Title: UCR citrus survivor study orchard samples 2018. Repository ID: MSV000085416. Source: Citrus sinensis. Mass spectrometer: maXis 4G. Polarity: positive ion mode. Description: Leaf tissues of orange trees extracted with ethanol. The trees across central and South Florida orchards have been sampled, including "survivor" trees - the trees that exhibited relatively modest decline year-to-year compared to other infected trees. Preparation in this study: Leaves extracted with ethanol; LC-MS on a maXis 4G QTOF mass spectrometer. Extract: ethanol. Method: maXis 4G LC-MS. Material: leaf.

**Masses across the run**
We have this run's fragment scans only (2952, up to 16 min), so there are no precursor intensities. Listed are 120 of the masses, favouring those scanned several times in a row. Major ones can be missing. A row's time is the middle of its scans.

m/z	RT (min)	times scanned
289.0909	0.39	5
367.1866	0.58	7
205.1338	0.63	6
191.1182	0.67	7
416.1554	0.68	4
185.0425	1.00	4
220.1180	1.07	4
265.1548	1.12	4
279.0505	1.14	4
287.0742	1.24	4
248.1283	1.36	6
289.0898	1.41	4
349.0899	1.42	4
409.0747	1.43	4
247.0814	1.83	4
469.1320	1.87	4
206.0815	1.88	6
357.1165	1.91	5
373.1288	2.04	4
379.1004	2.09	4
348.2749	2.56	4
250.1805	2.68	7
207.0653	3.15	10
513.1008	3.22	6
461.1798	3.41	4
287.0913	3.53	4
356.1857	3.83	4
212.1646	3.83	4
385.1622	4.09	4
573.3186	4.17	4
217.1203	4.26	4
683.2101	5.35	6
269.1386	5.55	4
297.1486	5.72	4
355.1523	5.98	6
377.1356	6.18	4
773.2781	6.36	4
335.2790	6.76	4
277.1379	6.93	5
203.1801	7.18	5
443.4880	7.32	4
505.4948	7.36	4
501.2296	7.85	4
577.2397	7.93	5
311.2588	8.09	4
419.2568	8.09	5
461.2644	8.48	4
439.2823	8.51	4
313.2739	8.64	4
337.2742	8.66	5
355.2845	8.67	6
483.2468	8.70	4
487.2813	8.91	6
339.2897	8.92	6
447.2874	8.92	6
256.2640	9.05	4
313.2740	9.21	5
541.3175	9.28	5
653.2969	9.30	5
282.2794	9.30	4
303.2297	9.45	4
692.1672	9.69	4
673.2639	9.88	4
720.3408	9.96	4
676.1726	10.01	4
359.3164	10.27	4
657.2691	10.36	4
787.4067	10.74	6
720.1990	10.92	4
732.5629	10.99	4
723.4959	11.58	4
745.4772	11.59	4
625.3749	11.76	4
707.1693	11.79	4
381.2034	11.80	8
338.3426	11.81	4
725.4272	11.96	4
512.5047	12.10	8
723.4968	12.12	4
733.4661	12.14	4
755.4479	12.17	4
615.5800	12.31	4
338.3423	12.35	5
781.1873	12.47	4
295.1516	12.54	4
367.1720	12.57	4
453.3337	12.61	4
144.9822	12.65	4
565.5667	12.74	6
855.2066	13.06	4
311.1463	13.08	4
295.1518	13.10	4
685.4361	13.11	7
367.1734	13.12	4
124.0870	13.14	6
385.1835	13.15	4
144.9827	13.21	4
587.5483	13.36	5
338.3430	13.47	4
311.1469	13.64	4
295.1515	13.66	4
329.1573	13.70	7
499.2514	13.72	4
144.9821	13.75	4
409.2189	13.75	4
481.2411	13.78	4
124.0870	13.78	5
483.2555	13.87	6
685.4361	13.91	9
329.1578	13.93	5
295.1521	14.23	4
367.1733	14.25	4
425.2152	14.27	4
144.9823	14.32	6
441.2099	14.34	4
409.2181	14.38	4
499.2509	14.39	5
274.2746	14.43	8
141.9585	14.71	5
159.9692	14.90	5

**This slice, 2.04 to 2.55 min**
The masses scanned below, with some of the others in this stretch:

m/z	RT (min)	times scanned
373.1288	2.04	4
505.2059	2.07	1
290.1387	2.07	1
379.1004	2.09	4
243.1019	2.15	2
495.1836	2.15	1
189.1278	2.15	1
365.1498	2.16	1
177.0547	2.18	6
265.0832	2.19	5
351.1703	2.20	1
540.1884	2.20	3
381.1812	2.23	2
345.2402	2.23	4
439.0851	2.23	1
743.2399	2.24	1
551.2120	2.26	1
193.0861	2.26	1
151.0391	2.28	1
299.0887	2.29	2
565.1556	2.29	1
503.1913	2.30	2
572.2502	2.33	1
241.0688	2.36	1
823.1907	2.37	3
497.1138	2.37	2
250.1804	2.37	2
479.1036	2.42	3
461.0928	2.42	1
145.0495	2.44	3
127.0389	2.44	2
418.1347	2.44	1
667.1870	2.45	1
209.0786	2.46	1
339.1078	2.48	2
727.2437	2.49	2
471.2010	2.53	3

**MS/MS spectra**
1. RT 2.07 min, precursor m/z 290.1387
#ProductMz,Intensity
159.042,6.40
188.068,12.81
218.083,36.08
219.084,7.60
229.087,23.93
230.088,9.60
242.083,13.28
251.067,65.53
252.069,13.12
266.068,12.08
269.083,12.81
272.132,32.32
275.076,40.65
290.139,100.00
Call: Tentative composition C16H20NO4+.

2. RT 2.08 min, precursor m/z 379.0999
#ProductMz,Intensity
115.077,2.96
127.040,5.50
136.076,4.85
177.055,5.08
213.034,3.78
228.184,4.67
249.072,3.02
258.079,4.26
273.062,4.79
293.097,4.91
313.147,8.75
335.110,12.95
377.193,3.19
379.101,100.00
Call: Tentative composition C16H20NaO9+.

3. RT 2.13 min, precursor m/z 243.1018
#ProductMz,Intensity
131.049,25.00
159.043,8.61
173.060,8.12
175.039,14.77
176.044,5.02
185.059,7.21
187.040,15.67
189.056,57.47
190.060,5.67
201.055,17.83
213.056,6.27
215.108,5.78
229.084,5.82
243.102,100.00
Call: Ion formula C15H15O3+; adduct and structure open. A better scan would help confirm this.

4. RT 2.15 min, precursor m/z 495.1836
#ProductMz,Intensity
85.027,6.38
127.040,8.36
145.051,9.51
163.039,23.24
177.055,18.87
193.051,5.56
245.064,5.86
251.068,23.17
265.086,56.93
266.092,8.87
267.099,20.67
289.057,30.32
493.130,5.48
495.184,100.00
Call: Ion C22H32NaO11+, likely [M+Na]+ of C22H32O11; structure open. A better scan would help confirm this. Confidence 0.89.
Peaks:
- 85.027: C2H6NaO2+
- 163.039: C9H7O3+
- 177.055: C10H9O3+
- 245.064: C8H14NaO7+
- 265.086: C17H13O3+
- 267.099: C15H16NaO3+
- 495.184: C22H32NaO11+ (precursor)

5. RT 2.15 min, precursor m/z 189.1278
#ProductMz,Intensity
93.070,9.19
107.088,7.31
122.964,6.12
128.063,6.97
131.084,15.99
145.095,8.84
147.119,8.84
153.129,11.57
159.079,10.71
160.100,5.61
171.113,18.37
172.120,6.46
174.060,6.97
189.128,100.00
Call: Ion formula C13H17O+; adduct and structure open. A better scan would help confirm this.

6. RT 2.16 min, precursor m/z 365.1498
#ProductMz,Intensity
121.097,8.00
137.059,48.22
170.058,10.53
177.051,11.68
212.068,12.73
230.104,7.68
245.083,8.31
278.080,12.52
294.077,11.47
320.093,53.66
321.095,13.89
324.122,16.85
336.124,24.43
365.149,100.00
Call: Small ions: 121.097 C4H13N2O2+.

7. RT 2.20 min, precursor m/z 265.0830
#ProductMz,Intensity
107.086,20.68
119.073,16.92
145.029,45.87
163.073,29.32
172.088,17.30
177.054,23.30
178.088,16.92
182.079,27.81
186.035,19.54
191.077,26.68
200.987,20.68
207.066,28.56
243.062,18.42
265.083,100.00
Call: Tentative composition C15H14NaO3+. This ion alone may not settle the call. Much of the strong signal is not assigned to this ion.

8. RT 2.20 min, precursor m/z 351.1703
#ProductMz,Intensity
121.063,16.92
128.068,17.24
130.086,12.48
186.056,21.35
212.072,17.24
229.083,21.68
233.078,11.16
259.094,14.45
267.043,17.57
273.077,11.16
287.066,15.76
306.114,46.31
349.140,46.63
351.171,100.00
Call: Tentative composition C21H23N2O3+.

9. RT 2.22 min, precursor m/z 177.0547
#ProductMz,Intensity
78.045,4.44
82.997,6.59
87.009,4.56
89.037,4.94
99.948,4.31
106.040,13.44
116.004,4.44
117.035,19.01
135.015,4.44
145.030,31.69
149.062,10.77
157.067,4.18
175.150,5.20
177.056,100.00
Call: Ion C10H9O3+, likely [M+H]+ of C10H8O3; structure open.

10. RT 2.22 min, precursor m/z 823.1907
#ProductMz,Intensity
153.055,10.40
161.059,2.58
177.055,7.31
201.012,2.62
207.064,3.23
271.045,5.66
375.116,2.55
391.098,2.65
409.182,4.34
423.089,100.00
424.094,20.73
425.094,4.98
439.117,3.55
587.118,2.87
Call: Ion formula C34H40NaO22+; adduct and structure open. Confidence 0.96.
Peaks:
- 153.055: C8H9O3+
- 177.055: C10H9O3+
- 271.045: C11H11O8+
- 409.182: C19H30NaO8+
- 423.089: C17H20NaO11+

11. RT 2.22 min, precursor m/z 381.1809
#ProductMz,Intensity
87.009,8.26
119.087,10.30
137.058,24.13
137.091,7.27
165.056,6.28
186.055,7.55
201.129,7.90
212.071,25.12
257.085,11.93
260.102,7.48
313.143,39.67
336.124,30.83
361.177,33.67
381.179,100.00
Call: Tentative composition C22H25N2O4+.

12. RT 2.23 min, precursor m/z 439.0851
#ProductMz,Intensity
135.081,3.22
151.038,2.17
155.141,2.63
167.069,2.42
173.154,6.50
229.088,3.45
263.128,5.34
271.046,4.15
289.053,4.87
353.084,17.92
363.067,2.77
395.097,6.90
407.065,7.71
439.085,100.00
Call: Ion formula C17H20NaO12+; adduct and structure open. Confidence 0.90.
Peaks:
- 135.081: C9H11O+
- 151.038: C8H7O3+
- 167.069: C7H12NaO3+
- 271.046: C11H11O8+
- 289.053: C9H14NaO9+
- 353.084: C14H18NaO9+ loss of C3H2O3
- 363.067: C15H16NaO9+ loss of C2H4O3
- 439.085: C17H20NaO12+ (precursor)

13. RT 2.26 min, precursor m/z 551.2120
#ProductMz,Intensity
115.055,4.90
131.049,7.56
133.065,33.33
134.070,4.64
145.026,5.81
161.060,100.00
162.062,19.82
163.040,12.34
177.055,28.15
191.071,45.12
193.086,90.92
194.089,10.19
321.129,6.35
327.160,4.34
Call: Ion C27H35O12+, likely [M+H]+ of C27H34O12; structure open. Confidence 0.70.
Peaks:
- 131.049: C9H7O+
- 133.065: C9H9O+
- 161.060: C10H9O2+
- 163.040: C9H7O3+
- 177.055: C10H9O3+
- 191.071: C11H11O3+
- 193.086: C11H13O3+
- 327.160: C20H23O4+

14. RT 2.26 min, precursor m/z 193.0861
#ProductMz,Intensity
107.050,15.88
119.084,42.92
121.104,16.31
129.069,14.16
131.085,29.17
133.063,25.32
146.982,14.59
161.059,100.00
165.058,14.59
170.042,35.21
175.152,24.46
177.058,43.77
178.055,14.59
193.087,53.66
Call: Mass differences fit CH4O to 161.059, CH2O2 + H2O to 129.069. Small ions: 131.085 C10H11+, 129.069 C10H9+, 107.050 C7H7O+.

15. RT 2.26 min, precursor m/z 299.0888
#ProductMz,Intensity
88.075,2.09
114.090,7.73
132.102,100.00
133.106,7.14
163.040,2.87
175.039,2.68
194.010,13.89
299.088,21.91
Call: Ion C13H19N2O2S2+, likely [M+H]+ of C13H18N2O2S2; structure open. Confidence 0.99.
Chance of each structure for C13H18N2O2S2 [M+H]+:
- OCCN(CCO)CCSc1nc2ccccc2s1 (in silico) 21%
- not listed 79%
Peaks:
- 114.090: C6H12NO+
- 132.102: C6H14NO2+
- 194.010: C9H8NS2+
- 299.088: C13H19N2O2S2+ (precursor)

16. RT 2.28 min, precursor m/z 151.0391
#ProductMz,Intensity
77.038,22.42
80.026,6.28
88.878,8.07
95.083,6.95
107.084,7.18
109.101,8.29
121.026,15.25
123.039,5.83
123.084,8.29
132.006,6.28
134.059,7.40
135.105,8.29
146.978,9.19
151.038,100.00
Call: Ion C8H7O3+, likely [M+H]+ of C8H6O3; structure open.

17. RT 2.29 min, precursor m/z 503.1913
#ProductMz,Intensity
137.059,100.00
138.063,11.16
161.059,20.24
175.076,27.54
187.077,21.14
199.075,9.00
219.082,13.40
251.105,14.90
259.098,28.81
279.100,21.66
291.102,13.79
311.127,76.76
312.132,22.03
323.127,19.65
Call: Ion formula C26H31O10+; adduct and structure open. Confidence 1.00. Class: 2-arylbenzofuran flavonoids.
Peaks:
- 137.059: C8H9O2+
- 161.059: C10H9O2+
- 175.076: C11H11O2+
- 199.075: C13H11O2+
- 251.105: C17H15O2+
- 279.100: C18H15O3+
- 291.102: C19H15O3+
- 311.127: C19H19O4+
- 323.127: C20H19O4+

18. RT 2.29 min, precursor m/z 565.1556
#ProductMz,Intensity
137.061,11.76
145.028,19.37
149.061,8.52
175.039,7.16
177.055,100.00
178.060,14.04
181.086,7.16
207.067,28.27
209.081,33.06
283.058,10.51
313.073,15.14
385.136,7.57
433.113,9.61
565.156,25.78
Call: Ion C26H29O14+, likely [M+H]+ of C26H28O14; structure open. A better scan would help confirm this. Confidence 0.92.
Peaks:
- 145.028: C9H5O2+
- 175.039: C10H7O3+
- 177.055: C10H9O3+
- 181.086: C10H13O3+
- 209.081: C11H13O4+
- 433.113: C21H21O10+
- 565.156: C26H29O14+ (precursor)

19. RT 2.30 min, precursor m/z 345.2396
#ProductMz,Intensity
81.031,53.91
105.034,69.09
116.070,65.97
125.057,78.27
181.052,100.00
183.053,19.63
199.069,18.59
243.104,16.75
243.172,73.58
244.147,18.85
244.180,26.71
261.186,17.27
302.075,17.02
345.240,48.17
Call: Tentative composition C20H34NaO3+. Much of the strong signal is not assigned to this ion.

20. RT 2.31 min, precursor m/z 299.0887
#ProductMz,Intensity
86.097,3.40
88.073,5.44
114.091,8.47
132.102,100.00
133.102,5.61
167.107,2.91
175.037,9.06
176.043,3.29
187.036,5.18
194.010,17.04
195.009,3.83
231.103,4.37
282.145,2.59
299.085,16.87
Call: Tentative composition C15H16NaO5+. A better scan would help confirm this. Much of the strong signal is not assigned to this ion.

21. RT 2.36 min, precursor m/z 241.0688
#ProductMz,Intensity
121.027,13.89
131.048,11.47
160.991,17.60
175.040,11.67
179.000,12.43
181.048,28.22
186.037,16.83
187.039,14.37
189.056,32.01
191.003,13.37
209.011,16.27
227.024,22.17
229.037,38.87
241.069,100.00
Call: Probably not a sample metabolite as such: calcium adduct ion, CaC9H17N2OS+. Confidence 0.53.

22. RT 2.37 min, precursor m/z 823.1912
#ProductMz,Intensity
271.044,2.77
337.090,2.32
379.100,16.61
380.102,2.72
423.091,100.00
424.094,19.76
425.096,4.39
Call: Ion formula C34H40NaO22+; adduct and structure open. Confidence 0.96.
Peaks:
- 379.100: C16H20NaO9+

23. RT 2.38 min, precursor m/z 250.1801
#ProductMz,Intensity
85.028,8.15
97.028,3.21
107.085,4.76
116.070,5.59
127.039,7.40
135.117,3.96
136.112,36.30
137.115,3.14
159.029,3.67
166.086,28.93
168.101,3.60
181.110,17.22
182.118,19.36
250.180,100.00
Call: Ion C15H24NO2+, likely [M+H]+ of C15H23NO2; structure open. Confidence 0.95.
Peaks:
- 85.028: C4H5O2+
- 97.028: C5H5O2+
- 107.085: C8H11+
- 116.070: C5H10NO2+
- 135.117: C10H15+
- 136.112: C9H14N+
- 166.086: C9H12NO2+ loss of C6H12
- 168.101: C9H14NO2+ loss of C6H10
- 181.110: C10H15NO2+•
- 182.118: C10H16NO2+ loss of C5H8
- 250.180: C15H24NO2+ (precursor)

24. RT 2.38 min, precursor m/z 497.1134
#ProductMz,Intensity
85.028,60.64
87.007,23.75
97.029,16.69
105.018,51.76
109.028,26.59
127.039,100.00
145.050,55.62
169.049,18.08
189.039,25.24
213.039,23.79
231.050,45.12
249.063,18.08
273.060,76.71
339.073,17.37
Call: Tentative composition C18H25O16+. Confidence 0.77.
Peaks:
- 85.028: C4H5O2+
- 87.007: C3H3O3+
- 97.029: C5H5O2+
- 105.018: C3H5O4+
- 109.028: C6H5O2+
- 127.039: C6H7O3+
- 145.050: C6H9O4+
- 169.049: C8H9O4+
- 189.039: C7H9O6+
- 213.039: C9H9O6+
- 231.050: C9H11O7+
- 273.060: C11H13O8+

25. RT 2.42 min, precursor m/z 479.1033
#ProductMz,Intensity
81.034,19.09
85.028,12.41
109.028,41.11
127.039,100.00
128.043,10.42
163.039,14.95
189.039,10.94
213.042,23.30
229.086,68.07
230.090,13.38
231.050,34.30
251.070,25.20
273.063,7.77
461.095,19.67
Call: Tentative composition C18H23O15+. This ion alone may not settle the call. Confidence 0.73.
Peaks:
- 81.034: C5H5O+
- 85.028: C4H5O2+
- 109.028: C6H5O2+
- 127.039: C6H7O3+
- 163.039: C9H7O3+
- 189.039: C7H9O6+
- 229.086: C14H13O3+
- 231.050: C9H11O7+
- 251.070: C16H11O3+

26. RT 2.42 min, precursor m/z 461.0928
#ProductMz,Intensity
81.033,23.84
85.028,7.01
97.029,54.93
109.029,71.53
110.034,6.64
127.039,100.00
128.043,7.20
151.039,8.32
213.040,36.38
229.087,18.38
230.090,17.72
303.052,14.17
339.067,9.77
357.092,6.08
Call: Tentative composition C18H21O14+. Confidence 0.86.
Peaks:
- 81.033: C5H5O+
- 85.028: C4H5O2+
- 97.029: C5H5O2+
- 109.029: C6H5O2+
- 127.039: C6H7O3+
- 151.039: C8H7O3+
- 229.087: C14H13O3+

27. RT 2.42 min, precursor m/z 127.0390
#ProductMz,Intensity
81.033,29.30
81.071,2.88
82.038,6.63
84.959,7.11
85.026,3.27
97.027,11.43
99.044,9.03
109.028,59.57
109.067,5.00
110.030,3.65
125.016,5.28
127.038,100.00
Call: Ion formula C6H7O3+; adduct and structure open. A better scan would help confirm this. Confidence 0.98.
Peaks:
- 81.033: C5H5O+ loss of CH2O2
- 99.044: C5H7O2+ loss of CO
- 109.028: C6H5O2+ loss of H2O
- 127.038: C6H7O3+ (precursor)

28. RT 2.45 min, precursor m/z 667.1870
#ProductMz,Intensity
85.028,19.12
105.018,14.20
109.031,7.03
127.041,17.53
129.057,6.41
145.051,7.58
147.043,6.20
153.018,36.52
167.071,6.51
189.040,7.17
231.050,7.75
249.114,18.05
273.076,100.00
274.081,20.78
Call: Ion C30H35O17+, likely [M+H]+ of C30H34O17; structure open. A better scan would help confirm this. Confidence 0.76.
Chance of each structure for C30H34O17 [M+H]+:
- 6''-O-Malonylnaringin, CC1OC(OC2C(Oc3cc(O)c4c(c3)OC(c3ccc(O)cc3)CC4=O)OC(COC(=O)CC(=O)O)C(O)C2O)C(O)C(O)C1O 34%
- not listed 66%
Peaks:
- 85.028: C4H5O2+
- 105.018: C3H5O4+
- 153.018: C7H5O4+
- 189.040: C7H9O6+
- 231.050: C9H11O7+
- 273.076: C15H13O5+

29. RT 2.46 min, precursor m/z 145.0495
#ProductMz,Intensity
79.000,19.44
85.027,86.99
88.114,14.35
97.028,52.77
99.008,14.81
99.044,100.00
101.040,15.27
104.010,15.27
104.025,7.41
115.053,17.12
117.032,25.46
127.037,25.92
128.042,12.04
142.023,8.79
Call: Ion formula C6H9O4+; adduct and structure open. Possibly formed in the source.

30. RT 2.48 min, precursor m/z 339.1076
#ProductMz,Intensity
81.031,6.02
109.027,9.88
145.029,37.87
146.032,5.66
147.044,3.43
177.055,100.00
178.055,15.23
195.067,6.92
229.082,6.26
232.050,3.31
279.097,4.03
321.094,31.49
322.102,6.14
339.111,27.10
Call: Ion C16H19O8+, likely [M+H]+ of C16H18O8; structure open. A better scan would help confirm this. Confidence 0.73.
Peaks:
- 145.029: C9H5O2+
- 177.055: C10H9O3+

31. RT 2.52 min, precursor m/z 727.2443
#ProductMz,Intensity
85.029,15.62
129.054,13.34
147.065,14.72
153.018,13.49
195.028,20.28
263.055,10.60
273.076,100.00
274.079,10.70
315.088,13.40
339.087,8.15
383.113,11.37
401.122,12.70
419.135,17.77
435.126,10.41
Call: Ion C33H43O18+, likely [M+H]+ of C33H42O18; structure open. Confidence 0.98.
Chance of each structure for C33H42O18 [M+H]+:
- Naringin 6''-rhamnoside, CC1OC(OCC2OC(Oc3cc(O)c4c(c3)OC(c3ccc(O)cc3)CC4=O)C(OC3OC(C)C(O)C(O)C3O)C(O)C2O)C(O)C(O)C1O 16%
- CC1OC(OC2C(OC3C(Oc4cc(O)c5c(c4)OC(c4ccc(O)cc4)CC5=O)OC(CO)C(O)C3O)OC(C)C(O)C2O)C(O)C(O)C1O (in silico) 4%
- not listed 80%
Peaks:
- 85.029: C4H5O2+
- 129.054: C6H9O3+
- 147.065: C6H11O4+
- 153.018: C7H5O4+
- 195.028: C9H7O5+
- 263.055: C13H11O6+
- 273.076: C15H13O5+
- 339.087: C19H15O6+
- 383.113: C21H19O7+
- 401.122: C21H21O8+
- 419.135: C21H23O9+

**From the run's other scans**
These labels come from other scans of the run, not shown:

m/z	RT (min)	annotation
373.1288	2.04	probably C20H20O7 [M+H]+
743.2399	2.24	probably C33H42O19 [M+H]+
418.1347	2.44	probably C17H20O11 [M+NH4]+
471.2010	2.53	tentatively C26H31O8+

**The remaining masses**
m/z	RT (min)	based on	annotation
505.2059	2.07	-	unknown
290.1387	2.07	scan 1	tentatively C16H20NO4+
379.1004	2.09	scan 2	tentatively C16H20NaO9+
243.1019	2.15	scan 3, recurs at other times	probably C15H15O3+ (perhaps background, or a peak's tail)
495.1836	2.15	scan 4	probably C22H32O11 [M+Na]+
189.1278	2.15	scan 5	probably C13H17O+
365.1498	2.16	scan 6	unknown
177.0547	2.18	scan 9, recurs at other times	probably C10H8O3 [M+H]+ (perhaps background, or a peak's tail)
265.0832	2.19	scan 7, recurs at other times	tentatively C15H14NaO3+ (the spectrum may be mixed) (perhaps background, or a peak's tail)
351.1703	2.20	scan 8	tentatively C21H23N2O3+
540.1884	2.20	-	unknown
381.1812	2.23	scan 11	tentatively C22H25N2O4+
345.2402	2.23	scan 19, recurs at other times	tentatively C20H34NaO3+ (the spectrum may be mixed) (perhaps background, or a peak's tail)
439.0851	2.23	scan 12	C17H20NaO12+
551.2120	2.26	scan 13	probably C27H34O12 [M+H]+
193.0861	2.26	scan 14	unknown
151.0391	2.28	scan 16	probably C8H6O3 [M+H]+
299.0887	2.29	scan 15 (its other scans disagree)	probably C13H18N2O2S2 [M+H]+
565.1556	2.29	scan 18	probably C26H28O14 [M+H]+
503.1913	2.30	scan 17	C26H31O10+
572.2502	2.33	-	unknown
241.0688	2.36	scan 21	probably a calcium adduct ion
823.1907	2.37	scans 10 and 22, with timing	probably [2M+Na]+ of the molecule that gives 418.1347 (C17H20O11)
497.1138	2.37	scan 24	tentatively C18H25O16+
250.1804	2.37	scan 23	probably C15H23NO2 [M+H]+
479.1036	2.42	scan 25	tentatively C18H23O15+
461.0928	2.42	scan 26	tentatively C18H21O14+
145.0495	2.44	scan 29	probably C6H9O4+
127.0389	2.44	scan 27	probably C6H7O3+
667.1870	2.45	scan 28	probably C30H34O17 [M+H]+
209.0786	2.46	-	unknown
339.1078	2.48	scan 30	probably C16H18O8 [M+H]+
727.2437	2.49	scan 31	probably C33H42O18 [M+H]+

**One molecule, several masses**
- At 2.44 min, 2 masses probably come from one molecule, C17H20O11: 418.1347 [M+NH4]+ and 823.1907 [2M+Na]+.